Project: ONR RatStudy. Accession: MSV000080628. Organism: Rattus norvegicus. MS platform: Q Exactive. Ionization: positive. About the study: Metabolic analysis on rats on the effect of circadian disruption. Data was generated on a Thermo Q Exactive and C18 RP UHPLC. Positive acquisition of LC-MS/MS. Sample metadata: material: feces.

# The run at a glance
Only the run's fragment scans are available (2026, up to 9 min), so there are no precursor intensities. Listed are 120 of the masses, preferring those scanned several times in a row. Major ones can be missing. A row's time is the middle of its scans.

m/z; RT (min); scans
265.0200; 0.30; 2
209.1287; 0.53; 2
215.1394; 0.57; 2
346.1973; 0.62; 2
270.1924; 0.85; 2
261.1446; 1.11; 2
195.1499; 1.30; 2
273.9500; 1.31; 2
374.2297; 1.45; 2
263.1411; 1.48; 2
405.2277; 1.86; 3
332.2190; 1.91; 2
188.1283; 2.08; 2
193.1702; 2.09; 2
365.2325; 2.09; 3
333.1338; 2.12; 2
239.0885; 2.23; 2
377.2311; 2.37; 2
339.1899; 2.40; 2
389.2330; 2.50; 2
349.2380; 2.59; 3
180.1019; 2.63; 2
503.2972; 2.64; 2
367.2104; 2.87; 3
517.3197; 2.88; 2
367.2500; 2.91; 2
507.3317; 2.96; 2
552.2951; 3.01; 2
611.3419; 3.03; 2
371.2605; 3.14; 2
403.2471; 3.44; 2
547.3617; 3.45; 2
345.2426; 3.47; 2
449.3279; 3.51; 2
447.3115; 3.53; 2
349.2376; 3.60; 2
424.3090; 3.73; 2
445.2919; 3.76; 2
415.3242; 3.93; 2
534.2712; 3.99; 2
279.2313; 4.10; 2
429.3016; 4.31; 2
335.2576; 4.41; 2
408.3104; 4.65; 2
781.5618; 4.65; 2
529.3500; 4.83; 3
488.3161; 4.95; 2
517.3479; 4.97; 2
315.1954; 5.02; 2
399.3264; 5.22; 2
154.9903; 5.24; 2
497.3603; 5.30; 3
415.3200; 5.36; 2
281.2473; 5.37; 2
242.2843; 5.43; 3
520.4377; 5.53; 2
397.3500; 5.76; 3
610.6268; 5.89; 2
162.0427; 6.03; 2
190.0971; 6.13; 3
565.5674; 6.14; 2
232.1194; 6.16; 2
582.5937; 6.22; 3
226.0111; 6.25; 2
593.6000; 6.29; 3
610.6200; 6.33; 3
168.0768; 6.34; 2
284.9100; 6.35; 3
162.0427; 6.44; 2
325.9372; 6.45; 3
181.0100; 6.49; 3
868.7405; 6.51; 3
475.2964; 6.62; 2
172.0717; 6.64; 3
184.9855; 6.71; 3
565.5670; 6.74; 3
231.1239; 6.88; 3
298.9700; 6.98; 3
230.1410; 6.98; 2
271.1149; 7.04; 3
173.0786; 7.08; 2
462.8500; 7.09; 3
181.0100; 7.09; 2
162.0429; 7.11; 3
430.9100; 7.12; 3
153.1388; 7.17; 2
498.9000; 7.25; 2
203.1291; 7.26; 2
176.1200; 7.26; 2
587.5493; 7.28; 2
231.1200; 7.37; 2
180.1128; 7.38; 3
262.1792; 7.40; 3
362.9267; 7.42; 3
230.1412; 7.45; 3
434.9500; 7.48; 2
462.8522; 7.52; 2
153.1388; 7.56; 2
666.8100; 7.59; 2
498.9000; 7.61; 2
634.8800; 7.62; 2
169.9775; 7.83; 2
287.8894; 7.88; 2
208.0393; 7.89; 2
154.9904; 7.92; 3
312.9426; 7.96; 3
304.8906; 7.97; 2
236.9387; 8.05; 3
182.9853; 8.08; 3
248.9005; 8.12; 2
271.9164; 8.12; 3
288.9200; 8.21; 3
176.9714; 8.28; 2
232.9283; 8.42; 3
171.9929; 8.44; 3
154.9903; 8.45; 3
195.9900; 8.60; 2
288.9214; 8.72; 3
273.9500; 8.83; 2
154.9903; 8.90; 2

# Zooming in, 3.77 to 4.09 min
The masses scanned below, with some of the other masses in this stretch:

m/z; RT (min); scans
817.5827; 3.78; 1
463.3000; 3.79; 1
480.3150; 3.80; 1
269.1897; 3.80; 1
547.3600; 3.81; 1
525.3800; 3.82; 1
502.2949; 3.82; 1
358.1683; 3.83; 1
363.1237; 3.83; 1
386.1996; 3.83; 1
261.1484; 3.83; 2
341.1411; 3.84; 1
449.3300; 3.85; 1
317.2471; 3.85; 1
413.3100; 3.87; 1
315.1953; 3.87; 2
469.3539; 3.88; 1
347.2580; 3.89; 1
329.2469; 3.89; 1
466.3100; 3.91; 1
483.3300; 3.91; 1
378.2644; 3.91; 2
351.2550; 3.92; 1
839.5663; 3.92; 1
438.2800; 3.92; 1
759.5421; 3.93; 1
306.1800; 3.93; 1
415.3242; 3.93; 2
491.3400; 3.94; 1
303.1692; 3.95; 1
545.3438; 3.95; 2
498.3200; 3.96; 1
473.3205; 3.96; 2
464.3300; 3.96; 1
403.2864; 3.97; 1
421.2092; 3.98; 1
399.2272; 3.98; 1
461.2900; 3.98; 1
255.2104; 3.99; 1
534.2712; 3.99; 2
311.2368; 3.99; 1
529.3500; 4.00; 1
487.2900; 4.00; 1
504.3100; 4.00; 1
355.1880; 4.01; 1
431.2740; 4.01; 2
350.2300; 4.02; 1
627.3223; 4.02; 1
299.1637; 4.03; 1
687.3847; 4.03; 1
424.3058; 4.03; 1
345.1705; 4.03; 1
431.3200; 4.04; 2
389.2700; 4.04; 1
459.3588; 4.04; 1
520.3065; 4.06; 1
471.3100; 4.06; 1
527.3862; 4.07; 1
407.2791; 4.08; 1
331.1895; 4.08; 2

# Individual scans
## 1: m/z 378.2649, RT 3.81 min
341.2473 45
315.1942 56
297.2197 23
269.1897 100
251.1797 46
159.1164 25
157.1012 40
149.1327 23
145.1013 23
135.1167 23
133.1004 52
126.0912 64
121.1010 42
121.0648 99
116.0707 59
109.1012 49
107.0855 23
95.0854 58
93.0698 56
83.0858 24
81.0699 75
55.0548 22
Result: The ion is C22H36NO4+. This scan alone may not settle the call. (p = 0.91).
Assigned peaks: 55.0548 C4H7+ | 81.0699 C6H9+ | 83.0858 C6H11+ | 93.0698 C7H9+ | 95.0854 C7H11+ | 107.0855 C8H11+ | 109.1012 C8H13+ | 121.0648 C8H9O+ | 121.1010 C9H13+ | 133.1004 C10H13+ | 135.1167 C10H15+ | 145.1013 C11H13+ | 149.1327 C11H17+ | 157.1012 C12H13+ | 159.1164 C12H15+ | 251.1797 C19H23+ | 269.1897 C19H25O+ | 297.2197 C21H29O+ | 315.1942 C20H27O3+

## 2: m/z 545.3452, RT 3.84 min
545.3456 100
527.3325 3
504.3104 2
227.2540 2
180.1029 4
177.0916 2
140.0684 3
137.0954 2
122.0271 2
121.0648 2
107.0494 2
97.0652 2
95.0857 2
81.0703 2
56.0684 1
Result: Ion formula probably C32H49O7+. This scan alone may not settle the call.

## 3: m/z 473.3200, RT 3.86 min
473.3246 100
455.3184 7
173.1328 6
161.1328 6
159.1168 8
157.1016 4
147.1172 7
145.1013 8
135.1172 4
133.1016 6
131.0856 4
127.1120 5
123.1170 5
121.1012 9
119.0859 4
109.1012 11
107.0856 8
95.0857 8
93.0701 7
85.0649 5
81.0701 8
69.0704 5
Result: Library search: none. No confident formula. Low-mass fragments fit 173.1328 C13H17+, 161.1328 C12H17+, 159.1168 C12H15+, 157.1016 C12H13+, 147.1172 C11H15+, 145.1013 C11H13+, 135.1172 C10H15+, 133.1016 C10H13+, 131.0856 C10H11+, 123.1170 C9H15+, 121.1012 C9H13+, 119.0859 C9H11+, 109.1012 C8H13+, 107.0856 C8H11+, 95.0857 C7H11+, 93.0701 C7H9+, 81.0701 C6H9+, 69.0704 C5H9+.

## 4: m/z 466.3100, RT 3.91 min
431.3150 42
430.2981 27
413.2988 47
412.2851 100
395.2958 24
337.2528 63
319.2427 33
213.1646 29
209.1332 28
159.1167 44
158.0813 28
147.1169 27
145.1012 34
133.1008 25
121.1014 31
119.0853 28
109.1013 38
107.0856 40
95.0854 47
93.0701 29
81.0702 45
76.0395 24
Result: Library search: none. No confident formula. Low-mass fragments fit 159.1167 C12H15+, 147.1169 C11H15+, 145.1012 C11H13+, 133.1008 C10H13+, 121.1014 C9H13+, 119.0853 C9H11+, 109.1013 C8H13+, 107.0856 C8H11+, 95.0854 C7H11+, 93.0701 C7H9+, 81.0702 C6H9+, 76.0395 C2H6NO2+.

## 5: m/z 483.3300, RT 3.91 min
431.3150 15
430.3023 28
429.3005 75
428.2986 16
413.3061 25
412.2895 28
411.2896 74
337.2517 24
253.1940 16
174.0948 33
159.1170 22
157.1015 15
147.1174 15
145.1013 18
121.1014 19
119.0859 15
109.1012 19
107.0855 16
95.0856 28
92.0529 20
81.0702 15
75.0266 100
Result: C27H47O7+; most likely C27H46O7 as [M+H]+. No structure assigned. (p = 0.93).
Assigned peaks: 81.0702 C6H9+ | 95.0856 C7H11+ | 107.0855 C8H11+ | 109.1012 C8H13+ | 119.0859 C9H11+ | 121.1014 C9H13+ | 145.1013 C11H13+ | 147.1174 C11H15+ | 157.1015 C12H13+ | 159.1170 C12H15+ | 253.1940 C19H25+ | 337.2517 C24H33O+ | 411.2896 C27H39O3+ | 429.3005 C27H41O4+

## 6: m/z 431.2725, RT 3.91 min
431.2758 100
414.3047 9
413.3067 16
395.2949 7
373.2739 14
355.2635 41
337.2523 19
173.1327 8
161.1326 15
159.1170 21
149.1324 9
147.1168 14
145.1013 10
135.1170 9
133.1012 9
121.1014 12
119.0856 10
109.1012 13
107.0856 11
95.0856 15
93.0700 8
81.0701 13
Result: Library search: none. No confident formula. Mass differences fit HCl to 395.2949. Low-mass fragments fit 173.1327 C13H17+, 161.1326 C12H17+, 159.1170 C12H15+, 149.1324 C11H17+, 147.1168 C11H15+, 145.1013 C11H13+, 135.1170 C10H15+, 133.1012 C10H13+, 121.1014 C9H13+, 119.0856 C9H11+, 109.1012 C8H13+, 107.0856 C8H11+, 95.0856 C7H11+, 93.0700 C7H9+, 81.0701 C6H9+.

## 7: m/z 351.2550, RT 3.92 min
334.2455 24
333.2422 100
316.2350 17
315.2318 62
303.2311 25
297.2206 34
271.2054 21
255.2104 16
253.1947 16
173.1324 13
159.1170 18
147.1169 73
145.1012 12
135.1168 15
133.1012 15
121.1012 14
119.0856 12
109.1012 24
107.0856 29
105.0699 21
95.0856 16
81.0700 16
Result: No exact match. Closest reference: aphidicolin, CC1(CO)C(O)CCC2(C)C1CCC1CC3CC12CCC3(O)CO ([M+H-H2O]+ 321.2424), shifted by +30.0106 (+CH2O). Ion formula C21H35O4+. The formula is firmer than the structure.
Assigned peaks: 81.0700 C6H9+ | 95.0856 C7H11+ | 105.0699 C8H9+ | 107.0856 C8H11+ | 109.1012 C8H13+ | 119.0856 C9H11+ | 121.1012 C9H13+ | 133.1012 C10H13+ | 135.1168 C10H15+ | 145.1012 C11H13+ | 147.1169 C11H15+ | 159.1170 C12H15+ | 173.1324 C13H17+ | 255.2104 C19H27+ | 297.2206 C21H29O+ | 303.2311 C20H31O2+ | 315.2318 C21H31O2+ | 333.2422 C21H33O3+

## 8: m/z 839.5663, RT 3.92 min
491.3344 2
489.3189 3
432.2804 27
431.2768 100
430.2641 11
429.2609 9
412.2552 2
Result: The ion is C48H80NaO10+. (p = 1.00) Class: Steroids and steroid derivatives.

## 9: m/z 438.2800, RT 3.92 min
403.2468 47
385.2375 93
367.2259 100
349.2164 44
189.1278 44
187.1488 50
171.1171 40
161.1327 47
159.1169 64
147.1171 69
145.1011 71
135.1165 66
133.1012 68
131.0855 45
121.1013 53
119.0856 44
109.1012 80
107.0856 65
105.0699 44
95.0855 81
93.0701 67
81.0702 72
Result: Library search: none. No confident formula. Low-mass fragments fit 171.1171 C13H15+, 161.1327 C12H17+, 159.1169 C12H15+, 147.1171 C11H15+, 145.1011 C11H13+, 135.1165 C10H15+, 133.1012 C10H13+, 131.0855 C10H11+, 121.1013 C9H13+, 119.0856 C9H11+, 109.1012 C8H13+, 107.0856 C8H11+, 105.0699 C8H9+, 95.0855 C7H11+, 93.0701 C7H9+, 81.0702 C6H9+.

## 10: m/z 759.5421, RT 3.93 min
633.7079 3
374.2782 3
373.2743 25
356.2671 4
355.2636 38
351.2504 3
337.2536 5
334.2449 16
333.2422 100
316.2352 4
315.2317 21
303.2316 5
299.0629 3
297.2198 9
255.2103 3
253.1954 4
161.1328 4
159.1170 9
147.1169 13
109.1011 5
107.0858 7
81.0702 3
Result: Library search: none. No confident formula. Low-mass fragments fit 159.1170 C12H15+, 147.1169 C11H15+, 107.0858 C8H11+.

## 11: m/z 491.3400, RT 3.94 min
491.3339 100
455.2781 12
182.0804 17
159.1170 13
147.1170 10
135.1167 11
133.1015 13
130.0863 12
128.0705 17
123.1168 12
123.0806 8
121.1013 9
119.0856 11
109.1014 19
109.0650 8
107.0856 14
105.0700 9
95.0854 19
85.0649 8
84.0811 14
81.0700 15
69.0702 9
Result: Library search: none. No confident formula. Low-mass fragments fit 159.1170 C12H15+, 147.1170 C11H15+, 135.1167 C10H15+, 133.1015 C10H13+, 123.1168 C9H15+, 121.1013 C9H13+, 119.0856 C9H11+, 109.1014 C8H13+, 107.0856 C8H11+, 105.0700 C8H9+, 95.0854 C7H11+, 84.0811 C5H10N+, 81.0700 C6H9+, 69.0702 C5H9+.

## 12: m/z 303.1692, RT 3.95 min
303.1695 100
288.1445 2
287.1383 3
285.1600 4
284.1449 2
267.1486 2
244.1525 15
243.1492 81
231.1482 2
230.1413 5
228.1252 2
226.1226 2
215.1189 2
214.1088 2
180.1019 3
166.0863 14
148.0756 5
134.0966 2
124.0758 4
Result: [M+H]+ of C17H22N2O3; a weak lead is CCC1=C(C)C(=O)NC1=Cc1[nH]c(C)c(CCC(=O)O)c1C or something close to it. (p = 0.52).
Assigned peaks: 124.0758 C7H10NO+ | 148.0756 C9H10NO+ | 166.0863 C9H12NO2+ | 243.1492 C15H19N2O+ | 285.1600 C17H21N2O2+ | 303.1695 C17H23N2O3+ precursor
Ranked candidates for C17H22N2O3 [M+H]+: 0.29 CCC1=C(C)C(=O)NC1=Cc1[nH]c(C)c(CCC(=O)O)c1C | 0.05 CCC1=C(CC)C(=Cc2[nH]cc(CCC(=O)O)c2C)NC1=O | 0.04 CCC1=C(C)C(=O)NC1=Cc1cc(C)c(CCCC(=O)O)[nH]1 | 0.62 not listed

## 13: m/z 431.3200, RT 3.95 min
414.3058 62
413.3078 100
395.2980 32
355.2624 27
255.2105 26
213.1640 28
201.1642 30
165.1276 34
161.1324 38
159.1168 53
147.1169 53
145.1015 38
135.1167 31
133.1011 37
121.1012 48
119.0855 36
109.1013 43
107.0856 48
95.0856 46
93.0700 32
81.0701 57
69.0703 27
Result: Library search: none. No confident formula. Mass differences fit H2O to 413.3078, 2 H2O to 395.2980. Low-mass fragments fit 161.1324 C12H17+, 159.1168 C12H15+, 147.1169 C11H15+, 145.1015 C11H13+, 135.1167 C10H15+, 133.1011 C10H13+, 121.1012 C9H13+, 119.0855 C9H11+, 109.1013 C8H13+, 107.0856 C8H11+, 95.0856 C7H11+, 93.0700 C7H9+, 81.0701 C6H9+, 69.0703 C5H9+.

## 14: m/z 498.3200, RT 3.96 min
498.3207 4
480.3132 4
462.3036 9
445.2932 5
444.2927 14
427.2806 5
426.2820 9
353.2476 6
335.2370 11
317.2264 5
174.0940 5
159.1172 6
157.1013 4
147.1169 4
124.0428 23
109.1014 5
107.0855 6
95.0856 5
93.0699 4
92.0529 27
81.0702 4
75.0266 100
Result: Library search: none. No confident formula. Low-mass fragments fit 159.1172 C12H15+, 107.0855 C8H11+, 95.0856 C7H11+.

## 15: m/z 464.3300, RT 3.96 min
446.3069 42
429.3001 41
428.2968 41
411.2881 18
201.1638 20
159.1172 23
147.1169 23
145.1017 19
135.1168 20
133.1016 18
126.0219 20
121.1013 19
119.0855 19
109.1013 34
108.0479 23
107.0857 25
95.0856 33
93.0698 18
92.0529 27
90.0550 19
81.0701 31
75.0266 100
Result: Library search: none. No confident formula. Low-mass fragments fit 159.1172 C12H15+, 147.1169 C11H15+, 145.1017 C11H13+, 135.1168 C10H15+, 133.1016 C10H13+, 121.1013 C9H13+, 119.0855 C9H11+, 109.1013 C8H13+, 107.0857 C8H11+, 95.0856 C7H11+, 93.0698 C7H9+, 90.0550 C3H8NO2+, 81.0701 C6H9+.

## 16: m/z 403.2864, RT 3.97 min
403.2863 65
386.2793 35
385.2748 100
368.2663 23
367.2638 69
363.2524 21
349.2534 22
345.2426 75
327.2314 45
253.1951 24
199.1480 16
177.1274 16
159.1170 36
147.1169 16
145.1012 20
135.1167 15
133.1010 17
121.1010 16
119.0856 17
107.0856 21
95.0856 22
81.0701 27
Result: The ion is C25H39O4+. (p = 1.00). Class: Steroids and steroid derivatives.
Assigned peaks: 81.0701 C6H9+ | 95.0856 C7H11+ | 107.0856 C8H11+ | 119.0856 C9H11+ | 121.1010 C9H13+ | 133.1010 C10H13+ | 135.1167 C10H15+ | 145.1012 C11H13+ | 147.1169 C11H15+ | 159.1170 C12H15+ | 177.1274 C12H17O+ | 199.1480 C15H19+ | 253.1951 C19H25+ | 327.2314 C22H31O2+ | 345.2426 C22H33O3+ | 349.2534 C25H33O+ | 363.2524 C22H35O4+ | 367.2638 C25H35O2+ | 385.2748 C25H37O3+ | 403.2863 C25H39O4+ precursor

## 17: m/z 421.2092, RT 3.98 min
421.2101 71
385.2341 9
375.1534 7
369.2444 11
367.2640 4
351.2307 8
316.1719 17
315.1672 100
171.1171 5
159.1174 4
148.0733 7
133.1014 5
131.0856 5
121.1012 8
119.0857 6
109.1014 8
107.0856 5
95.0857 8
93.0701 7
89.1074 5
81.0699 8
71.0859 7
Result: C23H30N2NaO4+; most likely C23H30N2O4 as [M+Na]+. No structure assigned. This ion alone may not settle the call. (p = 0.79).
Assigned peaks: 71.0859 C5H11+ | 81.0699 C6H9+ | 89.1074 C4H13N2+ | 93.0701 C7H9+ | 95.0857 C7H11+ | 107.0856 C8H11+ | 109.1014 C8H13+ | 119.0857 C9H11+ | 121.1012 C9H13+ | 131.0856 C10H11+ | 133.1014 C10H13+ | 148.0733 C7H11NNaO+ | 159.1174 C12H15+ | 171.1171 C13H15+ | 315.1672 C16H24N2NaO3+ | 421.2101 C23H30N2NaO4+ precursor

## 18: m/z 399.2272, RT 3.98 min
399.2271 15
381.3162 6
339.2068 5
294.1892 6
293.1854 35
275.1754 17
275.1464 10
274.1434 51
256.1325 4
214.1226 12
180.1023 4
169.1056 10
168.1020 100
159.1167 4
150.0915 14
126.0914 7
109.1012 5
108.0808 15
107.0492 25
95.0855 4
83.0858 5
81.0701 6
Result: Comes out with scan 17, and the two masses fit one molecule, C23H30N2O4, as [M+Na]+ there and [M+H]+ here. The ion is then C23H31N2O4+.
Assigned peaks: 81.0701 C6H9+ | 83.0858 C6H11+ | 95.0855 C7H11+ | 107.0492 C7H7O+ | 108.0808 C7H10N+ | 109.1012 C8H13+ | 126.0914 C7H12NO+ | 150.0915 C9H12NO+ | 168.1020 C9H14NO2+ | 180.1023 C10H14NO2+ | 214.1226 C14H16NO+ | 274.1434 C16H20NO3+ | 275.1754 C16H23N2O2+ | 293.1854 C16H25N2O3+ | 339.2068 C21H27N2O2+ | 399.2271 C23H31N2O4+ precursor

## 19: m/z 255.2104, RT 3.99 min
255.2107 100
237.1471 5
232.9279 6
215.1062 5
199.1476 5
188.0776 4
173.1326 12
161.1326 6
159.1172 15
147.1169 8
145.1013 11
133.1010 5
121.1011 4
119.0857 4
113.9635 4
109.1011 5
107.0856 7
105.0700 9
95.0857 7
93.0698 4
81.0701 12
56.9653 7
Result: The ion is C19H27+. (p = 1.00).
Assigned peaks: 81.0701 C6H9+ | 93.0698 C7H9+ | 95.0857 C7H11+ | 105.0700 C8H9+ | 107.0856 C8H11+ | 109.1011 C8H13+ | 119.0857 C9H11+ | 121.1011 C9H13+ | 133.1010 C10H13+ | 145.1013 C11H13+ | 147.1169 C11H15+ | 159.1172 C12H15+ | 161.1326 C12H17+ | 173.1326 C13H17+ | 199.1476 C15H19+ | 255.2107 C19H27+ precursor

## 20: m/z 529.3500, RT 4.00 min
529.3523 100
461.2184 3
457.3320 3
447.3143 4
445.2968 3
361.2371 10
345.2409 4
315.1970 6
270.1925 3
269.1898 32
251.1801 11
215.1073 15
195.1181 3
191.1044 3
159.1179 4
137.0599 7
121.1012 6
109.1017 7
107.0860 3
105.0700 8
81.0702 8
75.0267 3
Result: C30H50NaO6+; most likely C30H50O6 as [M+Na]+. No structure assigned. This scan alone may not settle the call. (p = 0.77).
Assigned peaks: 81.0702 C6H9+ | 105.0700 C8H9+ | 107.0860 C8H11+ | 109.1017 C8H13+ | 121.1012 C9H13+ | 137.0599 C8H9O2+ | 159.1179 C12H15+ | 191.1044 C10H16NaO2+ | 195.1181 C15H15+ | 215.1073 C14H15O2+ | 251.1801 C19H23+ | 269.1898 C19H25O+ | 315.1970 C20H27O3+ | 445.2968 C27H41O5+ | 529.3523 C30H50NaO6+ precursor

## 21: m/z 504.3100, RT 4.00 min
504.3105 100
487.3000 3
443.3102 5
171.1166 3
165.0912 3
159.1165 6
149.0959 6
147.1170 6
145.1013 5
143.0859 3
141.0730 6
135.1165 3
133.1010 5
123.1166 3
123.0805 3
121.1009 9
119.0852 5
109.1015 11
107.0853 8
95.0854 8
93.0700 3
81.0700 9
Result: C27H47NNaO4S+; most likely C27H47NO4S as [M+Na]+. No structure assigned. This ion alone may not settle the call. (p = 0.71).
Assigned peaks: 81.0700 C6H9+ | 93.0700 C7H9+ | 95.0854 C7H11+ | 107.0853 C8H11+ | 109.1015 C8H13+ | 119.0852 C9H11+ | 121.1009 C9H13+ | 123.0805 C8H11O+ | 123.1166 C9H15+ | 133.1010 C10H13+ | 135.1165 C10H15+ | 141.0730 C8H13S+ | 143.0859 C11H11+ | 145.1013 C11H13+ | 147.1170 C11H15+ | 149.0959 C10H13O+ | 159.1165 C12H15+ | 165.0912 C10H13O2+ | 171.1166 C13H15+ | 504.3105 C27H47NNaO4S+ precursor

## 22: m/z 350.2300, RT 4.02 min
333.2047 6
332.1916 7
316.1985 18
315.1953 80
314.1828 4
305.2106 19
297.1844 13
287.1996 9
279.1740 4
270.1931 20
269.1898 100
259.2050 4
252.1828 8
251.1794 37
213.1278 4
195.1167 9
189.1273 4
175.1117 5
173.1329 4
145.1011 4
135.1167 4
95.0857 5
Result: [M+NH4]+ of C20H28O4; a weak lead is CC(C)(O)c1ccc2c(c1)C(O)CC1C(C)(C(=O)O)CCCC21C or something close to it. (p = 0.64).
Assigned peaks: 95.0857 C7H11+ | 135.1167 C10H15+ | 175.1117 C12H15O+ | 189.1273 C13H17O+ | 251.1794 C19H23+ | 259.2050 C18H27O+ | 269.1898 C19H25O+ | 279.1740 C20H23O+ | 287.1996 C19H27O2+ | 297.1844 C20H25O2+ | 305.2106 C19H29O3+ | 315.1953 C20H27O3+ | 333.2047 C20H29O4+
Ranked candidates for C20H28O4 [M+NH4]+: 0.28 CC(C)(O)c1ccc2c(c1)C(O)CC1C(C)(C(=O)O)CCCC21C | 0.12 CC(CO)c1ccc2c(c1)C(O)CC1C(C)(C(=O)O)CCCC21C | 0.05 1beta,7beta-Dihydroxydehydroabietic acid, CC(C)c1ccc2c(c1)C(O)CC1C(C)(C(=O)O)CCC(O)C21C | 0.03 CC(C)(O)c1ccc2c(c1)CCC1C(C)(C(=O)O)CCC(O)C21C | 0.03 CC(O)(CO)c1ccc2c(c1)CCC1C(C)(C(=O)O)CCCC21C | 0.49 not listed

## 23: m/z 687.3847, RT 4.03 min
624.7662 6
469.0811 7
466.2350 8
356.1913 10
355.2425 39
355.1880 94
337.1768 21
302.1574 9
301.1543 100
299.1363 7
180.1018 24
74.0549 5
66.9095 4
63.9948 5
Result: Comes out with scan 22, and the two masses fit one molecule, C20H28O4, as [M+NH4]+ there and [2M+Na]+ here. So this ion is probably C40H56NaO8+.
Assigned peaks: 337.1768 C20H26NaO3+ | 355.1880 C20H28NaO4+ | 355.2425 C27H31+

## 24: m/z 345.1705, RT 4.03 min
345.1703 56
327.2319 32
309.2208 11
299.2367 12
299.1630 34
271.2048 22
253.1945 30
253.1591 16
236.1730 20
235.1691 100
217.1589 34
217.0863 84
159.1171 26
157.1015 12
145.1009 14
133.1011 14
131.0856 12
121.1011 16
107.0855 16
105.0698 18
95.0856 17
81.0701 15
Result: C20H25O5+; most likely C20H24O5 as [M+H]+. No structure assigned. (p = 0.91).
Assigned peaks: 81.0701 C6H9+ | 95.0856 C7H11+ | 105.0698 C8H9+ | 107.0855 C8H11+ | 121.1011 C9H13+ | 131.0856 C10H11+ | 133.1011 C10H13+ | 145.1009 C11H13+ | 157.1015 C12H13+ | 159.1171 C12H15+ | 217.0863 C13H13O3+ | 217.1589 C15H21O+ | 253.1591 C18H21O+ | 299.1630 C19H23O3+ | 345.1703 C20H25O5+ precursor

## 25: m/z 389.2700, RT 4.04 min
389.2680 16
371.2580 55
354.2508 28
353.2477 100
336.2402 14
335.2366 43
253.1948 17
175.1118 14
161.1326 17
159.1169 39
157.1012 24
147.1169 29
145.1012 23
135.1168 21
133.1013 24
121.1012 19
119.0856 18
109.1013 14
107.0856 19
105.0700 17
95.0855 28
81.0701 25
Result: The ion is C24H37O4+. (p = 1.00).
Assigned peaks: 81.0701 C6H9+ | 95.0855 C7H11+ | 105.0700 C8H9+ | 107.0856 C8H11+ | 109.1013 C8H13+ | 119.0856 C9H11+ | 121.1012 C9H13+ | 133.1013 C10H13+ | 135.1168 C10H15+ | 145.1012 C11H13+ | 147.1169 C11H15+ | 157.1012 C12H13+ | 159.1169 C12H15+ | 161.1326 C12H17+ | 175.1118 C12H15O+ | 253.1948 C19H25+ | 335.2366 C24H31O+ | 353.2477 C24H33O2+ | 371.2580 C24H35O3+ | 389.2680 C24H37O4+ precursor

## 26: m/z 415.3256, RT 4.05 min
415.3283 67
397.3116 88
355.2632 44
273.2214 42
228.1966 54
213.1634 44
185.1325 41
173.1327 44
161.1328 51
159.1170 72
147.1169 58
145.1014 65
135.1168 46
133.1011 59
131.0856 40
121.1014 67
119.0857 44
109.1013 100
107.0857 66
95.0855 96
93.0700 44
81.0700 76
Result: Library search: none. No confident formula. Low-mass fragments fit 173.1327 C13H17+, 161.1328 C12H17+, 159.1170 C12H15+, 147.1169 C11H15+, 145.1014 C11H13+, 135.1168 C10H15+, 133.1011 C10H13+, 131.0856 C10H11+, 121.1014 C9H13+, 119.0857 C9H11+, 109.1013 C8H13+, 107.0857 C8H11+, 95.0855 C7H11+, 93.0700 C7H9+, 81.0700 C6H9+.

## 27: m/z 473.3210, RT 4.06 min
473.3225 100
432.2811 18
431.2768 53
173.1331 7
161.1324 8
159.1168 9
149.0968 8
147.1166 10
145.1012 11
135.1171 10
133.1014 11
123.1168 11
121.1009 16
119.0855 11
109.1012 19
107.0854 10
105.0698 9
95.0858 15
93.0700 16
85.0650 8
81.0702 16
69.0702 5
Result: C27H46NaO5+; most likely C27H46O5 as [M+Na]+. No structure assigned. (p = 0.73).
Assigned peaks: 69.0702 C5H9+ | 81.0702 C6H9+ | 85.0650 C5H9O+ | 93.0700 C7H9+ | 95.0858 C7H11+ | 105.0698 C8H9+ | 107.0854 C8H11+ | 109.1012 C8H13+ | 119.0855 C9H11+ | 121.1009 C9H13+ | 123.1168 C9H15+ | 133.1014 C10H13+ | 135.1171 C10H15+ | 145.1012 C11H13+ | 147.1166 C11H15+ | 149.0968 C10H13O+ | 159.1168 C12H15+ | 161.1324 C12H17+ | 173.1331 C13H17+ | 431.2768 C24H40NaO5+ | 473.3225 C27H46NaO5+ precursor
Ranked candidates for C27H46O5 [M+Na]+: 0.14 CC(C)OC(=O)CCC(C)C1CCC2C3C(O)C(O)C4CC(O)CCC4(C)C3CCC12C | 0.03 CCCOC(=O)CCC(C)C1CCC2C3C(O)CC4CC(O)CCC4(C)C3CC(O)C12C | 0.83 not listed

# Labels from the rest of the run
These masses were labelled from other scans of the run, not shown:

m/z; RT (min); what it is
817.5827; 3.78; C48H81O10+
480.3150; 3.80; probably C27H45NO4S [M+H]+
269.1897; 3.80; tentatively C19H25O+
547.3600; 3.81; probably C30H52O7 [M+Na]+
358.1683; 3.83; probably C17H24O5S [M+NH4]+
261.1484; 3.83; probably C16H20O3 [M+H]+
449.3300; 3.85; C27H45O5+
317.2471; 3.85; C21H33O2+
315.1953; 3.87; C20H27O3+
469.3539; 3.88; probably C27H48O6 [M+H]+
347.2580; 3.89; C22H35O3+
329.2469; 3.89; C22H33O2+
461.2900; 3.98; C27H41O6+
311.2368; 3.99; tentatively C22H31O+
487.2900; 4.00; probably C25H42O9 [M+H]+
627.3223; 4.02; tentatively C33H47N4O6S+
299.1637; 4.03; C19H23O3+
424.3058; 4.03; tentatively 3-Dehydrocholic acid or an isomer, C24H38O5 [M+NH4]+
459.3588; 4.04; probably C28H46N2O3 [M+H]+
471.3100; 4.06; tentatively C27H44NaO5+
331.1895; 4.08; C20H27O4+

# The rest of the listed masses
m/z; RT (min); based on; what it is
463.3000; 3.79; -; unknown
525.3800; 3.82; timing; probably [M+H]+ of the molecule that gives 547.3600 (C30H52O7)
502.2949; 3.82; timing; probably [M+Na]+ of the molecule that gives 480.3150 (C27H45NO4S)
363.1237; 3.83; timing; probably [M+Na]+ of the molecule that gives 358.1683 (C17H24O5S)
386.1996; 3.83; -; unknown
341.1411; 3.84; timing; probably [M+H]+ of the molecule that gives 358.1683 (C17H24O5S)
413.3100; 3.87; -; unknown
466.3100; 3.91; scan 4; unknown
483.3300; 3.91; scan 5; probably C27H46O7 [M+H]+
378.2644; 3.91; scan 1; probably C22H36NO4+
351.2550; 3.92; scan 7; C21H35O4+
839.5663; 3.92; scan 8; C48H80NaO10+
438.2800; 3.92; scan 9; unknown
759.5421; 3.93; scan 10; unknown
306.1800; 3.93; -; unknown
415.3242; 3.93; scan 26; unknown
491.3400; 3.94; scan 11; unknown
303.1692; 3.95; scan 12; tentatively CCC1=C(C)C(=O)NC1=Cc1[nH]c(C)c(CCC(=O)O)c1C or an isomer, C17H22N2O3 [M+H]+
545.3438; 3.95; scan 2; tentatively C32H49O7+
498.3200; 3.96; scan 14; unknown
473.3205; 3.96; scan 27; probably C27H46O5 [M+Na]+
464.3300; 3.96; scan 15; unknown
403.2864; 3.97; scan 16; C25H39O4+
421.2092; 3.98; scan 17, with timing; probably [M+Na]+ of the molecule that gives 399.2272 (C23H30N2O4)
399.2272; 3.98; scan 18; probably C23H30N2O4 [M+H]+
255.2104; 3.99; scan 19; C19H27+
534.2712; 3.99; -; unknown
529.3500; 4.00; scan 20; probably C30H50O6 [M+Na]+
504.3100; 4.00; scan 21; probably C27H47NO4S [M+Na]+
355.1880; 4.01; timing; probably [M+Na]+ of the molecule that gives 350.2300 (C20H28O4)
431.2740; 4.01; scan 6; unknown
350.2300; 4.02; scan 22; tentatively CC(C)(O)c1ccc2c(c1)C(O)CC1C(C)(C(=O)O)CCCC21C or an isomer, C20H28O4 [M+NH4]+
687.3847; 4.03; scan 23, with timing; probably [2M+Na]+ of the molecule that gives 350.2300 (C20H28O4)
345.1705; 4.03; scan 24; probably C20H24O5 [M+H]+
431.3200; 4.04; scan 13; unknown
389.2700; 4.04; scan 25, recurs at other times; C24H37O4+ (perhaps background, or a peak's tail)
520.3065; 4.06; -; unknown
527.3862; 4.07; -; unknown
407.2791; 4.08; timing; probably [M+H]+ of the molecule that gives 424.3058 (tentatively 3-Dehydrocholic acid or an isomer)

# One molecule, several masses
- At 3.80 min, 2 masses probably come from one molecule, C27H45NO4S: 480.3150 [M+H]+ and 502.2949 [M+Na]+.
- At 3.81 min, 2 masses probably come from one molecule, C30H52O7: 547.3600 [M+Na]+ and 525.3800 [M+H]+.
- At 3.83 min, 3 masses probably come from one molecule, C17H24O5S: 358.1683 [M+NH4]+, 341.1411 [M+H]+ and 363.1237 [M+Na]+.
- At 3.98 min, 2 masses probably come from one molecule, C23H30N2O4: 399.2272 [M+H]+ and 421.2092 [M+Na]+.
- At 4.02 min, 3 masses probably come from one molecule, tentatively CC(C)(O)c1ccc2c(c1)C(O)CC1C(C)(C(=O)O)CCCC21C or an isomer (C20H28O4): 350.2300 [M+NH4]+, 355.1880 [M+Na]+ and 687.3847 [2M+Na]+.
- At 4.03 min, 2 masses probably come from one molecule, tentatively 3-Dehydrocholic acid or an isomer (C24H38O5): 424.3058 [M+NH4]+ and 407.2791 [M+H]+.